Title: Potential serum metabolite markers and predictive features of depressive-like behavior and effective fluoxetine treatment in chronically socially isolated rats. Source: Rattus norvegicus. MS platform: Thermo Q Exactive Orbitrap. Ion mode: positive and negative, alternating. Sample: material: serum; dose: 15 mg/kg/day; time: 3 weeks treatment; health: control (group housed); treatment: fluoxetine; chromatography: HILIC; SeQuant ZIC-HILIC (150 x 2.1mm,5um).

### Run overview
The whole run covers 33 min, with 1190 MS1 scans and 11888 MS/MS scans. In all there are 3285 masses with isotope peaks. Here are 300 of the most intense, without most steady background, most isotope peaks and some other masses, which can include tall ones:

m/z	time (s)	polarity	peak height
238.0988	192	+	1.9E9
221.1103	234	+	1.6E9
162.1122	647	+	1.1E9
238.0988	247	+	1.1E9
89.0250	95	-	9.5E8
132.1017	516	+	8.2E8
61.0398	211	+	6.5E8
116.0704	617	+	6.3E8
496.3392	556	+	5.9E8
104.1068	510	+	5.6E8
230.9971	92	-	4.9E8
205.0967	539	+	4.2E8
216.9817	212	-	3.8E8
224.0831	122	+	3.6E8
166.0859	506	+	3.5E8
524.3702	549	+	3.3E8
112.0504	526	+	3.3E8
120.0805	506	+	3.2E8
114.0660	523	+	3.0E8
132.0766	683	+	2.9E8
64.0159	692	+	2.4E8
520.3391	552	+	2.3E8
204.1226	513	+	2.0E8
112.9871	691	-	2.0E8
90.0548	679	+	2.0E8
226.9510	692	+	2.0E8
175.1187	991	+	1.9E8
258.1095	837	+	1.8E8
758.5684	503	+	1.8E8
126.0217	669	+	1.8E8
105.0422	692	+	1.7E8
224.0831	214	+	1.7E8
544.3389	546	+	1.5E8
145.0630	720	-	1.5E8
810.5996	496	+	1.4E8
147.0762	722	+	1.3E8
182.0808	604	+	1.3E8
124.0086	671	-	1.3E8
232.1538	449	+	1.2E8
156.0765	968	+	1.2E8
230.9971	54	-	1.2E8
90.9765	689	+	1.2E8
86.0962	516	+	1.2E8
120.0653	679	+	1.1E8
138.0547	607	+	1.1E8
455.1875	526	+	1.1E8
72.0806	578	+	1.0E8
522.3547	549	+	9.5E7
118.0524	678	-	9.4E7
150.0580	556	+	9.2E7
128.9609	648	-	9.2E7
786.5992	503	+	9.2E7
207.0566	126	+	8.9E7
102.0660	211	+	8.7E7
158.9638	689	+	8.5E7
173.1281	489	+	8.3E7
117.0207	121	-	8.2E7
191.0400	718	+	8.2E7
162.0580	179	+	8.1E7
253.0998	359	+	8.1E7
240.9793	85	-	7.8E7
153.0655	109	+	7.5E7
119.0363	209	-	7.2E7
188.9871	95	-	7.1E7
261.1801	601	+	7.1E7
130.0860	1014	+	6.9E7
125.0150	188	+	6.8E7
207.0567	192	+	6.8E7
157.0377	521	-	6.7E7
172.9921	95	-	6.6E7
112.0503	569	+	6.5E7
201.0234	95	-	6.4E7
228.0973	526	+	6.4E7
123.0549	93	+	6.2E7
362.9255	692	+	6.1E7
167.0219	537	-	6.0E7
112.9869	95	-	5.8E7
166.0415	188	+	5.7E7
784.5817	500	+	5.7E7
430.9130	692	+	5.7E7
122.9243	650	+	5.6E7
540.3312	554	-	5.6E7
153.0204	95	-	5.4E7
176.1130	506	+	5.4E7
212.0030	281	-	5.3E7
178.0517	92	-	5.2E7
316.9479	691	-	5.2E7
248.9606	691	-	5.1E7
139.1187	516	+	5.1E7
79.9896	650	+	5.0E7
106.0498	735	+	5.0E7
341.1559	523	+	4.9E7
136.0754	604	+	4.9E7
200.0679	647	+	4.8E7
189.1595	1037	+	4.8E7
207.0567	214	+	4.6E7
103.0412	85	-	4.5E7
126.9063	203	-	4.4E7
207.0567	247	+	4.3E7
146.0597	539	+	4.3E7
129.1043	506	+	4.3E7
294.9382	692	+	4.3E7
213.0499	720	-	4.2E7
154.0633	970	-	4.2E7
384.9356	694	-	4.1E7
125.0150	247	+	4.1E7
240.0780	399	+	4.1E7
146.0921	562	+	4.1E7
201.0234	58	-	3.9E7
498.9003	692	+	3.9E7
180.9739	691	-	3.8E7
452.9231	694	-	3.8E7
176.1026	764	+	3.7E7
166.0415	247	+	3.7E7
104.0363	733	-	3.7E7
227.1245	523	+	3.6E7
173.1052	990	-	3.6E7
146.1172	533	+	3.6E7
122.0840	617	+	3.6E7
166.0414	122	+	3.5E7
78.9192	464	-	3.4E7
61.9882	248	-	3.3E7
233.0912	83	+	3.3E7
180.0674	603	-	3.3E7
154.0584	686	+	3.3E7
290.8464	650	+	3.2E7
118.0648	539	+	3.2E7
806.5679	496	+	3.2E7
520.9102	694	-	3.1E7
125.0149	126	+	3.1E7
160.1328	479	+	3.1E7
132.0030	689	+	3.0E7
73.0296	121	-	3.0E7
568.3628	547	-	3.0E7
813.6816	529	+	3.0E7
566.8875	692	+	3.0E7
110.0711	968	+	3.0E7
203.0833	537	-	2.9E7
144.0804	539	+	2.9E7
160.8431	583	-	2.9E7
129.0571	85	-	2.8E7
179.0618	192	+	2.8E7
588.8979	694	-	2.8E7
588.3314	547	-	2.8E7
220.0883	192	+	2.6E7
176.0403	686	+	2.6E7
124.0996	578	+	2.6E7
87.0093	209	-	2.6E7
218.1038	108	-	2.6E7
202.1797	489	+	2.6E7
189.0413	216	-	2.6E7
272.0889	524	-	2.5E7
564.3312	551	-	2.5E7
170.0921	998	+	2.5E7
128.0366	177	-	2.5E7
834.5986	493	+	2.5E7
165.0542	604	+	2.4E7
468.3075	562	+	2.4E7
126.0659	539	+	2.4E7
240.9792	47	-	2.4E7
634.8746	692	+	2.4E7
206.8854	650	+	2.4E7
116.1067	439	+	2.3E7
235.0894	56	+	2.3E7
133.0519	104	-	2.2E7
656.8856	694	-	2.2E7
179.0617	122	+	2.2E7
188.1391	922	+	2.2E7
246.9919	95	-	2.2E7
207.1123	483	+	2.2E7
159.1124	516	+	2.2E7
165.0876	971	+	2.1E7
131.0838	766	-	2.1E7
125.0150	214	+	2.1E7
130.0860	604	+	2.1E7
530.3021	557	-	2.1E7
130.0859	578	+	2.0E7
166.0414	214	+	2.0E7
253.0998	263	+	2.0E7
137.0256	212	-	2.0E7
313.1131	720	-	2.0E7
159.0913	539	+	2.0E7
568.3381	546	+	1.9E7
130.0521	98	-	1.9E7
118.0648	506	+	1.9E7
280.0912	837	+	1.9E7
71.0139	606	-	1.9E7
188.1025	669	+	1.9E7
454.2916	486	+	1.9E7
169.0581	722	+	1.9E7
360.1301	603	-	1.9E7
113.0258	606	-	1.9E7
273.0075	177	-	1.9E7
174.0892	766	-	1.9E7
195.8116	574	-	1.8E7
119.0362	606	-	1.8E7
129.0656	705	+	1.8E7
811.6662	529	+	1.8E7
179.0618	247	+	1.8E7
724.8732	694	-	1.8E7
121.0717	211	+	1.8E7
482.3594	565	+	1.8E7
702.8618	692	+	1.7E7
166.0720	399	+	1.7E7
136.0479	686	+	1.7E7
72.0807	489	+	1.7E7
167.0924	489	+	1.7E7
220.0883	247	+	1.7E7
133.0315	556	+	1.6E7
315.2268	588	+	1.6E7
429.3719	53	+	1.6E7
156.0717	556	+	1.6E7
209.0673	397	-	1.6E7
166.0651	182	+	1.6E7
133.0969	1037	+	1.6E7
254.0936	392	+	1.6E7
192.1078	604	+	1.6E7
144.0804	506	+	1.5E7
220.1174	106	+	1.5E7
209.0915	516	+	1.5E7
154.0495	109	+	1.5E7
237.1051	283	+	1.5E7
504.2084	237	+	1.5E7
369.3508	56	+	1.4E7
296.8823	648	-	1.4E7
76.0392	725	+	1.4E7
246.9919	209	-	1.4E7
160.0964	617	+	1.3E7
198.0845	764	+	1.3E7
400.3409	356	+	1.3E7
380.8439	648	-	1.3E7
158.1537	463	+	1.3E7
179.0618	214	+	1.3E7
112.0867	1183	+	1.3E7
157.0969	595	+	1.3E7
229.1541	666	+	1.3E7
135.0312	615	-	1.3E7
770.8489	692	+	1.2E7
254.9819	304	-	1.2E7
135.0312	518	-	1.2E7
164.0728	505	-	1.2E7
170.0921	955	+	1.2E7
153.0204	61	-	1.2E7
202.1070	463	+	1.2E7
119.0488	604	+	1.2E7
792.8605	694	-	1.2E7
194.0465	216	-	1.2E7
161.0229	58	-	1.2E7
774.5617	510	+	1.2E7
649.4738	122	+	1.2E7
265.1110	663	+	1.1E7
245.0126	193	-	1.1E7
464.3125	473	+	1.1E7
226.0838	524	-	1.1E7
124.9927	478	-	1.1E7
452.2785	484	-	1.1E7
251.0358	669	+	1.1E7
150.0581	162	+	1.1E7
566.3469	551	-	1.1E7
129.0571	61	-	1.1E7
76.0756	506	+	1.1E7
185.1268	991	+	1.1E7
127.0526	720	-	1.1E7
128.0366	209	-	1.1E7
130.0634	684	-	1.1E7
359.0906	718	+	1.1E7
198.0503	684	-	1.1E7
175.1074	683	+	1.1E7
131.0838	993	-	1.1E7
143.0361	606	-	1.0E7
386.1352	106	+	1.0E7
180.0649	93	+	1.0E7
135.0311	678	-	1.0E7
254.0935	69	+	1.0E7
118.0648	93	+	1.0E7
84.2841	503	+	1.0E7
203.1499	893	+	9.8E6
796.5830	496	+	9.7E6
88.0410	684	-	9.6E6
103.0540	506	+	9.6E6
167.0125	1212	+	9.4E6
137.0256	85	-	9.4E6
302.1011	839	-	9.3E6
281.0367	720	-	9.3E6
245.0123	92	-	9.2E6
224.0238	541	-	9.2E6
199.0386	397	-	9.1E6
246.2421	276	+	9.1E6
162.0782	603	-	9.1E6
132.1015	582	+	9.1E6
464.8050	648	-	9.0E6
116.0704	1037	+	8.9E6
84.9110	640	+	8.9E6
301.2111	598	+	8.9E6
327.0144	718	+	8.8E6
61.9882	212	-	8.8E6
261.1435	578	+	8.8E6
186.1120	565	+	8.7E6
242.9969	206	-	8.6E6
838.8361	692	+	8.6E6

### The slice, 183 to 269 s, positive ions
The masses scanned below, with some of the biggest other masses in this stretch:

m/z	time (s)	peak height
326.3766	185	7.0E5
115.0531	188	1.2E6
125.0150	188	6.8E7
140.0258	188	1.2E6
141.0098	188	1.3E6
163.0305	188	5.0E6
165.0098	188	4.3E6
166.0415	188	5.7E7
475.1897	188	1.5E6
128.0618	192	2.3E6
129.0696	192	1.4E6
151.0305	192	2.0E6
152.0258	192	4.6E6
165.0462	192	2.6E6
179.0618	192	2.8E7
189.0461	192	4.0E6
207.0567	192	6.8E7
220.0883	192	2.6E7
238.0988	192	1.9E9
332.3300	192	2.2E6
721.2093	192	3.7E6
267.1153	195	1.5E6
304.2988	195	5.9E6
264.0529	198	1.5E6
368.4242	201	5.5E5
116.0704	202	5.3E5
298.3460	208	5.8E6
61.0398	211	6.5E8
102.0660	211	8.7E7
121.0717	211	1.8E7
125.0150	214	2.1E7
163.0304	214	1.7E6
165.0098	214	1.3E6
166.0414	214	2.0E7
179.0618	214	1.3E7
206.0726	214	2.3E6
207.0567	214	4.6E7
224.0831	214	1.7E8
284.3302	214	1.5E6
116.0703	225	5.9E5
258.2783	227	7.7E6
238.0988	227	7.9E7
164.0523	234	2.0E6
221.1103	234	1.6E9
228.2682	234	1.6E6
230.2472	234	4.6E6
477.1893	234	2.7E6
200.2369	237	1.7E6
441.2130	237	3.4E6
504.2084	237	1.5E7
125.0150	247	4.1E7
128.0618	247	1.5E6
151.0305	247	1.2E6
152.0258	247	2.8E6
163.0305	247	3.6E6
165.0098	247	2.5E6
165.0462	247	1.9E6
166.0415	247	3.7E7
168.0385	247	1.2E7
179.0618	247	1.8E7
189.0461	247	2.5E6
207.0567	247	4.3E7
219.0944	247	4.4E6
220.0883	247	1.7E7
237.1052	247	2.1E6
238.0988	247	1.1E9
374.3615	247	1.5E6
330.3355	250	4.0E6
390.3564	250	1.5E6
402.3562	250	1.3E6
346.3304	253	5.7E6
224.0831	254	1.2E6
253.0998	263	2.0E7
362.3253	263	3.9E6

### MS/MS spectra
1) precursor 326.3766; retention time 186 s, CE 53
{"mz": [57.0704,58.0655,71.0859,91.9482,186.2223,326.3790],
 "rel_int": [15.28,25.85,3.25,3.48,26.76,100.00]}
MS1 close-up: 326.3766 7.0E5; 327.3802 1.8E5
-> Fragment formulas: 186.2223 C12H28N+, 71.0859 C5H11+, 58.0655 C3H8N+, 57.0704 C4H9+. Didecyl-dimethylammonium, CCCCCCCCCC[N+](C)(C)CCCCCCCCCC or a close isomer (C22H48N, [M]+). (p = 0.96) Class: Organonitrogen compounds.

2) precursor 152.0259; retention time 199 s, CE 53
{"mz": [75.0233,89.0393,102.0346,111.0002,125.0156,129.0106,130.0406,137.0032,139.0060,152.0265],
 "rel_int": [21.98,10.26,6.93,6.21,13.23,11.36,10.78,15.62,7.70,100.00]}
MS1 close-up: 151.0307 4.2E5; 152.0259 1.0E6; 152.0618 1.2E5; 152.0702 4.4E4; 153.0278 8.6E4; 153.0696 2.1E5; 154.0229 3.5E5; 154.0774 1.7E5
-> Assigned ions: 125.0156 C7H6Cl+, 111.0002 C6H4Cl+, 102.0346 C7H4N+, 89.0393 C7H5+. Level 4: C8H7ClN+.

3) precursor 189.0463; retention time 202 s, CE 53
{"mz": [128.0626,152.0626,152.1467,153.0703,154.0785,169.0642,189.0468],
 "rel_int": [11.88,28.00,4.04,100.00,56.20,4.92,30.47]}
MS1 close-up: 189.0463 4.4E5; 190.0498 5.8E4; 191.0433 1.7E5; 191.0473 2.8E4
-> The ion is C12H10Cl+. (p = 0.99).
Structure candidates, most likely first:
- 1-(8-chloronaphthalen-1-yl)ethanol, CC(O)c1cccc2cccc(Cl)c12 as [M+H-H2O]+ 0.14
- Clc1ccc(-c2ccccc2)cc1 as [M+H]+ 0.05
- none of these 0.81

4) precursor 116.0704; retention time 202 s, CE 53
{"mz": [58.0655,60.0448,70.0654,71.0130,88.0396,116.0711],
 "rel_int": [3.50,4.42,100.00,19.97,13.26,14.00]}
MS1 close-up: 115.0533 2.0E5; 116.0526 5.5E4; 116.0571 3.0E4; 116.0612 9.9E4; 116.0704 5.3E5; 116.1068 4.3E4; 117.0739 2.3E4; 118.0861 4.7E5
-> C5H10NO2+; most likely C5H9NO2 as [M+H]+. No structure assigned. (p = 0.88).
Structure candidates for C5H9NO2 [M+H]+, most likely first:
- Proline, O=C(O)C1CCCN1 0.41
- none of these 0.59

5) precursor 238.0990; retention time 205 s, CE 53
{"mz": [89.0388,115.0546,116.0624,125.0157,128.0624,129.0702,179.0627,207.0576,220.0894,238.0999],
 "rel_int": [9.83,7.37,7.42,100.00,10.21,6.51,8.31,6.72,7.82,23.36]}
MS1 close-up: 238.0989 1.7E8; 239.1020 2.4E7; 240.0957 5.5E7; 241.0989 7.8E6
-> Marker ions: 125.0157 chlorobenzyl. [M+H]+, C13H16ClNO, C1CCCC(NC)(c2ccccc2Cl)C1=O, Ketamine [level 2] A positional isomer or stereoisomer could give the same spectrum.

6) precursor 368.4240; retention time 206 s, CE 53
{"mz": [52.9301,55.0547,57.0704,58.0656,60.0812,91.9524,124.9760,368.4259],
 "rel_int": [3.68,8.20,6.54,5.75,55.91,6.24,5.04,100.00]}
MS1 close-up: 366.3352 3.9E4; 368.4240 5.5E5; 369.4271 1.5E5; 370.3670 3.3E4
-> The ion is C25H54N+. (p = 0.99)

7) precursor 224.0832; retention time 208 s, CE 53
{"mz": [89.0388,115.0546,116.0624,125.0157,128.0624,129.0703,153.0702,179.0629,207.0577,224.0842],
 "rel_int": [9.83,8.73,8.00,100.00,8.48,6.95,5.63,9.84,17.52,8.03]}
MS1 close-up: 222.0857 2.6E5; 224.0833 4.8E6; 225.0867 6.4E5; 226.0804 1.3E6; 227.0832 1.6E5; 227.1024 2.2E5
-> Assigned ions: 207.0577 C12H12ClO+, 125.0157 C7H6Cl+. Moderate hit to Norketamine, NC1(c2ccccc2Cl)CCCCC1=O; C12H14ClNO as [M+H]+. The formula is firmer than the structure.

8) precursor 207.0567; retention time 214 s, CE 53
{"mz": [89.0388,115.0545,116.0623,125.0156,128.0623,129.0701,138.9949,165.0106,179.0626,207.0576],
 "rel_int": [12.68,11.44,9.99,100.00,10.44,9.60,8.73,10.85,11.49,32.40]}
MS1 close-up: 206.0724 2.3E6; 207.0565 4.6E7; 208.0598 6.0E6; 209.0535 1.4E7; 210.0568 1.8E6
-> Appears at about the same time as scan 7, and together they fit one molecule, C12H14ClNO, as [M+H]+ there and [M+H-NH3]+ here. The ion is then C12H12ClO+.

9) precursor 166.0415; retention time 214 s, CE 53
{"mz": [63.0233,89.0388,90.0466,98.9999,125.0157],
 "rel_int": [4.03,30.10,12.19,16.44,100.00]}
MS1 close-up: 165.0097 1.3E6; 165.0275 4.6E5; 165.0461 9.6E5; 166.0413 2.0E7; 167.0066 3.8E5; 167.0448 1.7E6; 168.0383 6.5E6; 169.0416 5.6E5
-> The ion is C9H9ClN+. (p = 0.99)

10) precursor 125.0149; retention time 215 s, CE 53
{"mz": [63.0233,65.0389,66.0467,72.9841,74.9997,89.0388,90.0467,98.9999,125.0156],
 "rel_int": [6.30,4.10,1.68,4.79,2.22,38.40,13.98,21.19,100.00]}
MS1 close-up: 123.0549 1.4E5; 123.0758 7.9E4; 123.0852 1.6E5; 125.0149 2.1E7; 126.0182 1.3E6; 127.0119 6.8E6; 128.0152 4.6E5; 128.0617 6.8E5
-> Appears at about the same time as scan 7, which has this ion among its fragments, so it may be a piece formed before the scan. From this scan alone: Peaks explained: 98.9999 C5H4Cl+, 89.0388 C7H5+, 63.0233 C5H3+. The ion is C7H6Cl+. (p = 0.99)

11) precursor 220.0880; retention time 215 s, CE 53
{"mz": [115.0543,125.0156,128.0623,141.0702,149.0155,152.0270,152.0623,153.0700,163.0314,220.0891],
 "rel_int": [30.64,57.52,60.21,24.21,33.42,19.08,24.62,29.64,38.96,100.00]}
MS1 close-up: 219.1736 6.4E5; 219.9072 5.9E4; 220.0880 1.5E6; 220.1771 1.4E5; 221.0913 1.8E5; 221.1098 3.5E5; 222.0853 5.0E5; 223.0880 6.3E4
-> Elutes with scan 5, and the two masses fit one molecule, C13H16ClNO, as [M+H]+ there and [M+H-H2O]+ here. The ion is then C13H15ClN+.

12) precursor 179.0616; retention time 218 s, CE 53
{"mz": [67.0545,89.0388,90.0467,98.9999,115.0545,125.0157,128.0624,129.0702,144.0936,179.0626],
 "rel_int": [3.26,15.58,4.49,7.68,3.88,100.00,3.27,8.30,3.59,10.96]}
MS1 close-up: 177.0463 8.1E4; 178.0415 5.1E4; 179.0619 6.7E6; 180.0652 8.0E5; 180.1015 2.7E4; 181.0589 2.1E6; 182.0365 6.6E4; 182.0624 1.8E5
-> Assigned ions: 129.0702 C10H9+, 125.0157 C7H6Cl+, 98.9999 C5H4Cl+, 89.0388 C7H5+. The ion is C11H12Cl+. (p = 0.99)

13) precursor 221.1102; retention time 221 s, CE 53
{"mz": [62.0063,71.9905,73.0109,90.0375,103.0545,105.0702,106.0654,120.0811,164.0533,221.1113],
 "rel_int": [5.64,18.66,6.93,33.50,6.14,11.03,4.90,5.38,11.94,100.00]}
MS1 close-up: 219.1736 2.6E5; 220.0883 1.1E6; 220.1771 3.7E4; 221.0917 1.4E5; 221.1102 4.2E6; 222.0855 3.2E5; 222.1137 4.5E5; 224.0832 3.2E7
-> Putatively Xylazine (C12H16N2S, [M+H]+): Cc1cccc(C)c1NC1=NCCCS1

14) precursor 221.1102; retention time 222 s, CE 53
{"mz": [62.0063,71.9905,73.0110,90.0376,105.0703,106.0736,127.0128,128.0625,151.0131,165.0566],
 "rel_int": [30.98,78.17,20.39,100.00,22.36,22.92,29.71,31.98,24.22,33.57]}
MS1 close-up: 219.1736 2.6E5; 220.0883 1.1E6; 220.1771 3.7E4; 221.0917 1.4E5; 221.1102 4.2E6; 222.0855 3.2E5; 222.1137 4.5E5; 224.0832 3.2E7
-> Peaks explained: 105.0703 C8H9+, 90.0376 C3H8NS+, 73.0110 C3H5S+, 71.9905 C2H2NS+, 62.0063 CH4NS+. C12H16N2S, seen as [M+H]+; assigned to Xylazine, Cc1cccc(C)c1NC1=NCCCS1. (p = 0.91).
Structure candidates for C12H16N2S [M+H]+, most likely first:
- Xylazine, Cc1cccc(C)c1NC1=NCCCS1 0.91
- none of these 0.09

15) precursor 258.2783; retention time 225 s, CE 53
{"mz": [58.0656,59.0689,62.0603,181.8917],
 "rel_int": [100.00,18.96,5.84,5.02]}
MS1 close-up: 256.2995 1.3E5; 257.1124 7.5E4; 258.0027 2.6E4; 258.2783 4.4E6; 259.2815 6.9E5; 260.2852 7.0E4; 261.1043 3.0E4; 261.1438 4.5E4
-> The ion is C16H36NO+. (p = 0.98)

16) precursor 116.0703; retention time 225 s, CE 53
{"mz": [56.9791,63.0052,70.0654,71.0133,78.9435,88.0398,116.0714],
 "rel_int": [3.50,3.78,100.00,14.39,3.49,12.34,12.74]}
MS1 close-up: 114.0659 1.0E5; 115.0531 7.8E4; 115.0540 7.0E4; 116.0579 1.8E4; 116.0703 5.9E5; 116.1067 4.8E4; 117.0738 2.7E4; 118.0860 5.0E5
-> Fragments: 88.0398 C3H6NO2+, 71.0133 C3H3O2+, 70.0654 C4H8N+. C5H10NO2+; most likely C5H9NO2 as [M+H]+. No structure assigned. (p = 0.88).
Structure candidates for C5H9NO2 [M+H]+, most likely first:
- Proline, O=C(O)C1CCCN1 0.41
- none of these 0.59

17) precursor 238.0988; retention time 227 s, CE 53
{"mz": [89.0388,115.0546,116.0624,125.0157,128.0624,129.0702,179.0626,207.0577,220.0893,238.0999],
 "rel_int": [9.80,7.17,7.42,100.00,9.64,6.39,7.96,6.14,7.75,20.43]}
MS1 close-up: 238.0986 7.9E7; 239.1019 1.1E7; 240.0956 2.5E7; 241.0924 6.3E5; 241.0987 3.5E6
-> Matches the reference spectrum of Ketamine. Formula C13H16ClNO, ion [M+H]+, structure CNC1(c2ccccc2Cl)CCCCC1=O. A positional isomer or stereoisomer could give the same spectrum.

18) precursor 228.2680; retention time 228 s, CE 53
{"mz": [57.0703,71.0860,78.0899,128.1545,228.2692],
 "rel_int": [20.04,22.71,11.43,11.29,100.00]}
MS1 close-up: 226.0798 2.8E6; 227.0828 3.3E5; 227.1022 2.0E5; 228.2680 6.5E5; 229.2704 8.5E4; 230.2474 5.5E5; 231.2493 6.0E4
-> Assigned ions: 71.0860 C5H11+, 57.0703 C4H9+. The ion is C15H34N+. (p = 1.00) Class: Organonitrogen compounds.

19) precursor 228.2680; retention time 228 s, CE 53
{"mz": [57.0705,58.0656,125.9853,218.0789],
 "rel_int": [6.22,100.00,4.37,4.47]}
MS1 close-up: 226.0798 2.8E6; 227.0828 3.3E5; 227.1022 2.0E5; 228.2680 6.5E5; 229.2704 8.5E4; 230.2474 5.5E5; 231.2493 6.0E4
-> The ion is C15H34N+. (p = 1.00)

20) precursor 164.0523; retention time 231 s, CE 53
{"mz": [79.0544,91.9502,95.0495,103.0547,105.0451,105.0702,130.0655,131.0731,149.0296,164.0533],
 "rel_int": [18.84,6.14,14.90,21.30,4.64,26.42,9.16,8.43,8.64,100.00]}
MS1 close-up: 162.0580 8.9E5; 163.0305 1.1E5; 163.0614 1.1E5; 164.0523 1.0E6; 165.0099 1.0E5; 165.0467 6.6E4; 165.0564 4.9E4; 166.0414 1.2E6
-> Assigned ions: 130.0655 C9H8N+, 105.0702 C8H9+, 103.0547 C8H7+, 79.0544 C6H7+. The ion is C9H10NS+. (p = 0.97)

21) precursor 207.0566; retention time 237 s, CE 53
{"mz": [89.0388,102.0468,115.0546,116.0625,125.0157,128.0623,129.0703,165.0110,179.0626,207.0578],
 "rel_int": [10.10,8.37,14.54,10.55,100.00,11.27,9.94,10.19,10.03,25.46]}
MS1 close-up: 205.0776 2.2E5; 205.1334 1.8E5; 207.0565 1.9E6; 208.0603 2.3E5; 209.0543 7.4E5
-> Assigned product ions: 165.0110 C9H6ClO+, 125.0157 C7H6Cl+, 115.0546 C9H7+. The ion is C12H12ClO+. (p = 0.99).
Structure candidates for C12H13ClO2 [M+H-H2O]+, most likely first:
- 2-(2-chlorophenyl)-2-hydroxycyclohexan-1-one, O=C1CCCCC1(O)c1ccccc1Cl 0.15
- none of these 0.85

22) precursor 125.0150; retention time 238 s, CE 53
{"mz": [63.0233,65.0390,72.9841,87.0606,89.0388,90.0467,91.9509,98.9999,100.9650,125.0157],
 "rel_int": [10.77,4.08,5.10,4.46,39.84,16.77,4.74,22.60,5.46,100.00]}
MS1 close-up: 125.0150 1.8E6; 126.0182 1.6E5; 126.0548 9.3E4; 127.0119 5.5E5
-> Elutes with scan 21, whose fragments include this mass, so it may be a piece broken off in the ion source. Going by this scan only: The ion is C7H6Cl+. (p = 0.99)

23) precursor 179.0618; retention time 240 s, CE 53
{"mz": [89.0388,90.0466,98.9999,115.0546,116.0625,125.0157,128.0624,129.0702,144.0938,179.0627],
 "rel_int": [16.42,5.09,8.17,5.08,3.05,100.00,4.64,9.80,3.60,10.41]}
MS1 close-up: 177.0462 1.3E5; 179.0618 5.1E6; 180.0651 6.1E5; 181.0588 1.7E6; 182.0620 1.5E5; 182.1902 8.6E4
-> The ion is C11H12Cl+. (p = 0.99)

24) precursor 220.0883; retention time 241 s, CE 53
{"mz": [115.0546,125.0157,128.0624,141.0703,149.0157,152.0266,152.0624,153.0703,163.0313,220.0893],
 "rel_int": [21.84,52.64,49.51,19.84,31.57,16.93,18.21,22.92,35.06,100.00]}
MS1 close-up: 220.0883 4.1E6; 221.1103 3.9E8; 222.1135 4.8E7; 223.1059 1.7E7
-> The ion is C13H15ClN+. (p = 0.98)

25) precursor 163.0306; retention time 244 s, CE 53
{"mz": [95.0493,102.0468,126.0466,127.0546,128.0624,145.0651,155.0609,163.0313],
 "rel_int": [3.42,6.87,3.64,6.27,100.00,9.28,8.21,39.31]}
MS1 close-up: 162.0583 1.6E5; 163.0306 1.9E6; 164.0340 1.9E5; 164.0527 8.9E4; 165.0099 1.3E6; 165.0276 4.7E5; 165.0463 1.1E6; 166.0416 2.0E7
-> The ion is C10H8Cl+. May be an in-source fragment. (p = 0.99)

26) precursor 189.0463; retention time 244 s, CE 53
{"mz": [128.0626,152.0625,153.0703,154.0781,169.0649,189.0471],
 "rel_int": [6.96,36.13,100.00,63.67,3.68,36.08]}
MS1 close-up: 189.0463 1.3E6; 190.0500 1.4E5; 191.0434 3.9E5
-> The ion is C12H10Cl+. (p = 0.99).
Structure candidates, most likely first:
- 1-(8-chloronaphthalen-1-yl)ethanol, CC(O)c1cccc2cccc(Cl)c12 as [M+H-H2O]+ 0.14
- Clc1ccc(-c2ccccc2)cc1 as [M+H]+ 0.05
- none of these 0.81

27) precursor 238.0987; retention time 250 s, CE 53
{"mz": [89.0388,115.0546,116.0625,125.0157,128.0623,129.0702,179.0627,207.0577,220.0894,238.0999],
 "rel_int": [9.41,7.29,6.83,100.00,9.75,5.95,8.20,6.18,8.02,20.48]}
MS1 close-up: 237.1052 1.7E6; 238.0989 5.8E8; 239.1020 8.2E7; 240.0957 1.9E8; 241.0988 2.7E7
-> C13H16ClNO, seen as [M+H]+. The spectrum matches Ketamine, c1ccc(C2(NC)CCCCC2=O)c(Cl)c1 (MSI level 2).

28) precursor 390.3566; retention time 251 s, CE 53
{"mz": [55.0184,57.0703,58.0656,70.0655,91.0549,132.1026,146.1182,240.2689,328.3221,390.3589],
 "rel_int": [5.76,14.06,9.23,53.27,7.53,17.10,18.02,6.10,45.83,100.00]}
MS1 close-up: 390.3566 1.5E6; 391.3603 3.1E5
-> Assigned ions: 328.3221 C20H42NO2+, 146.1182 C7H16NO2+, 70.0655 C4H8N+. The ion is C22H48NO4+. (p = 0.94)

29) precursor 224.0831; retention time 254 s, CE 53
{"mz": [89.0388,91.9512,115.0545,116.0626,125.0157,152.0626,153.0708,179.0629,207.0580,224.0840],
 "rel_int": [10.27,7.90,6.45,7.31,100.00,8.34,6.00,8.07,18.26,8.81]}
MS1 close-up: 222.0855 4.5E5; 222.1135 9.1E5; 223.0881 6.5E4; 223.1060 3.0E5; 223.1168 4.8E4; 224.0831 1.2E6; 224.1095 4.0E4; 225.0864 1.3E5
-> Peaks explained: 207.0580 C12H12ClO+, 179.0629 C11H12Cl+, 125.0157 C7H6Cl+, 115.0545 C9H7+, 89.0388 C7H5+. The ion is C12H15ClNO+. (p = 1.00)

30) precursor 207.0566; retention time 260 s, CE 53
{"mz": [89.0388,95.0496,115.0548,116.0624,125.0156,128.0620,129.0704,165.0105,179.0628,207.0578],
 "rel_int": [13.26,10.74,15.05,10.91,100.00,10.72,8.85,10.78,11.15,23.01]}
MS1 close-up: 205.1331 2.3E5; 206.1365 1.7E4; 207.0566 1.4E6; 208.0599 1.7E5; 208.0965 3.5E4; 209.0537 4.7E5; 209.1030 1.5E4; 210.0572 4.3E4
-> Peaks explained: 179.0628 C11H12Cl+, 125.0156 C7H6Cl+, 115.0548 C9H7+, 89.0388 C7H5+. The ion is C12H12ClO+. (p = 0.99)

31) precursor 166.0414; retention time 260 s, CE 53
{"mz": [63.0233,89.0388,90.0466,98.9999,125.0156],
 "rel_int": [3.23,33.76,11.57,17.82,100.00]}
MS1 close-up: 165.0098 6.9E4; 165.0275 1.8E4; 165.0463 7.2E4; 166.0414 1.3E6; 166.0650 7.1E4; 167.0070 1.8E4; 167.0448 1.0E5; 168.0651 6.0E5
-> Peaks explained: 125.0156 C7H6Cl+, 98.9999 C5H4Cl+, 89.0388 C7H5+. The ion is C9H9ClN+. (p = 0.99) Class: Benzene and substituted derivatives.

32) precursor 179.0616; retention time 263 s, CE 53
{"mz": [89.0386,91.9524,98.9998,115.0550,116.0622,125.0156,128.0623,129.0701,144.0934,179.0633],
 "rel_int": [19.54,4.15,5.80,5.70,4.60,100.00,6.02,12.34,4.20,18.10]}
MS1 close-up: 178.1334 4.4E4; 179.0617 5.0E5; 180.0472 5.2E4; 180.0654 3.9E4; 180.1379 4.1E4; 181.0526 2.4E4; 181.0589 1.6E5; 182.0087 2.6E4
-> The ion is C11H12Cl+. (p = 0.99) Class: Benzene and substituted derivatives.

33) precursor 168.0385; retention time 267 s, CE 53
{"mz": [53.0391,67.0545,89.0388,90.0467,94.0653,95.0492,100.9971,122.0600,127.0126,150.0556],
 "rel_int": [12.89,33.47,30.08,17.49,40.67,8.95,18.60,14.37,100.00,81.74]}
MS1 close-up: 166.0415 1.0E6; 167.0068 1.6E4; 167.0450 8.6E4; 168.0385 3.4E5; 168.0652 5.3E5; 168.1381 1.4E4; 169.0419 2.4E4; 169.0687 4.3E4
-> The ion is C9H9ClN+. The selected precursor is its M+2 isotope peak. The spectrum may be mixed.

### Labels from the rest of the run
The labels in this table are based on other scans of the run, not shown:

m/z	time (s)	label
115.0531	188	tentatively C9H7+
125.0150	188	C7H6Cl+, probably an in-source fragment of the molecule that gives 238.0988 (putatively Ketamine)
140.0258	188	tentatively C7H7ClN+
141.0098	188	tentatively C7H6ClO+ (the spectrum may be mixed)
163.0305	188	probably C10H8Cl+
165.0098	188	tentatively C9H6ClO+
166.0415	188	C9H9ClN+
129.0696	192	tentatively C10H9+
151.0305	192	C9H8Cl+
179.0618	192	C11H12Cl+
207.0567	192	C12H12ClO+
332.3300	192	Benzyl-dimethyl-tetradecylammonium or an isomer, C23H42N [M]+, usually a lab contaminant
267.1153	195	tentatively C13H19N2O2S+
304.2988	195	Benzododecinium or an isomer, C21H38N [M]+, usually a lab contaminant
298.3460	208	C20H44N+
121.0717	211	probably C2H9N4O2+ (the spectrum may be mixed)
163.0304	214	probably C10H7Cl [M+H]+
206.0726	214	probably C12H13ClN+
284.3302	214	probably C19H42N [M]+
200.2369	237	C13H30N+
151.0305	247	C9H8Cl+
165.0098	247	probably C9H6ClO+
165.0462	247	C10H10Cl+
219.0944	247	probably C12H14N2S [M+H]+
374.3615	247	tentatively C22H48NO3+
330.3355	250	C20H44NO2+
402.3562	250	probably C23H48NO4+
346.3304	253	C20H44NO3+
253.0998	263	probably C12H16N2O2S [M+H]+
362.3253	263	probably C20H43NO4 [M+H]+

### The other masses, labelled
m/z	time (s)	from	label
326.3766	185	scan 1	Didecyl-dimethylammonium or an isomer, C22H48N [M]+, usually a lab contaminant
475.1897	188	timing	probably [2M+H]+ of the molecule that gives 238.0988 (putatively Ketamine)
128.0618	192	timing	probably an in-source fragment of the molecule that gives 238.0988 (putatively Ketamine)
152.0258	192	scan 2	C8H7ClN+
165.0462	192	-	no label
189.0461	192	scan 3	C12H10Cl+
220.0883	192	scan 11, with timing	probably [M+H-H2O]+ of the molecule that gives 238.0988 (putatively Ketamine)
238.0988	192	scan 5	putatively Ketamine, C13H16ClNO [M+H]+
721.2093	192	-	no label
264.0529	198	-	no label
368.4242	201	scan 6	C25H54N+
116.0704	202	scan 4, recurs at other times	probably C5H9NO2 [M+H]+ (perhaps background, or a peak's tail)
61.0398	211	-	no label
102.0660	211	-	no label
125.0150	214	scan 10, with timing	C7H6Cl+, probably an in-source fragment of the molecule that gives 224.0831 (tentatively Norketamine or an isomer)
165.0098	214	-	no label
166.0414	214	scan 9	C9H9ClN+
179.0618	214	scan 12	C11H12Cl+
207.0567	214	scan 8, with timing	probably [M+H-NH3]+ of the molecule that gives 224.0831 (tentatively Norketamine or an isomer)
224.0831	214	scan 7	tentatively Norketamine or an isomer, C12H14ClNO [M+H]+
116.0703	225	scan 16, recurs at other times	probably C5H9NO2 [M+H]+ (perhaps background, or a peak's tail)
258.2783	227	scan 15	C16H36NO+
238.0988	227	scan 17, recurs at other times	putatively Ketamine, C13H16ClNO [M+H]+ (perhaps background, or a peak's tail)
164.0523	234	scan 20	C9H10NS+
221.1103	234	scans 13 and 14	putatively Xylazine, C12H16N2S [M+H]+
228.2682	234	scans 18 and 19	C15H34N+
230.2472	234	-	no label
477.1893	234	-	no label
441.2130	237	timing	probably [2M+H]+ of the molecule that gives 221.1103 (putatively Xylazine)
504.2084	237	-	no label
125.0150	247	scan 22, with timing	C7H6Cl+, probably an in-source fragment of the molecule that gives 238.0988 (putatively Ketamine)
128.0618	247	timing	probably an in-source fragment of the molecule that gives 207.0567 (C12H12ClO+)
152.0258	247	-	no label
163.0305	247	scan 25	C10H8Cl+
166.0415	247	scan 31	C9H9ClN+
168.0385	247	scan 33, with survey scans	probably an isotope peak of 166.0415
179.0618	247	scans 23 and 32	C11H12Cl+
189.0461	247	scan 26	C12H10Cl+
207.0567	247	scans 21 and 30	C12H12ClO+
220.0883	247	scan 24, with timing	probably [M+H-H2O]+ of the molecule that gives 238.0988 (putatively Ketamine)
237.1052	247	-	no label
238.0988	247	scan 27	putatively Ketamine, C13H16ClNO [M+H]+
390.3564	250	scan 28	C22H48NO4+
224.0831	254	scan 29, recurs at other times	C12H15ClNO+ (perhaps background, or a peak's tail)

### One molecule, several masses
- At 192 s, 5 masses probably come from one molecule, putatively Ketamine (C13H16ClNO): 238.0988 [M+H]+, 220.0883 [M+H-H2O]+, 475.1897 [2M+H]+, 125.0150 fragment and 128.0618 fragment.
- At 214 s, 3 masses probably come from one molecule, tentatively Norketamine or an isomer (C12H14ClNO): 224.0831 [M+H]+, 207.0567 [M+H-NH3]+ and 125.0150 fragment.
- At 234 s, 2 masses probably come from one molecule, putatively Xylazine (C12H16N2S): 221.1103 [M+H]+ and 441.2130 [2M+H]+.
- At 247 s, 3 masses probably come from one molecule, putatively Ketamine (C13H16ClNO): 238.0988 [M+H]+, 220.0883 [M+H-H2O]+ and 125.0150 fragment.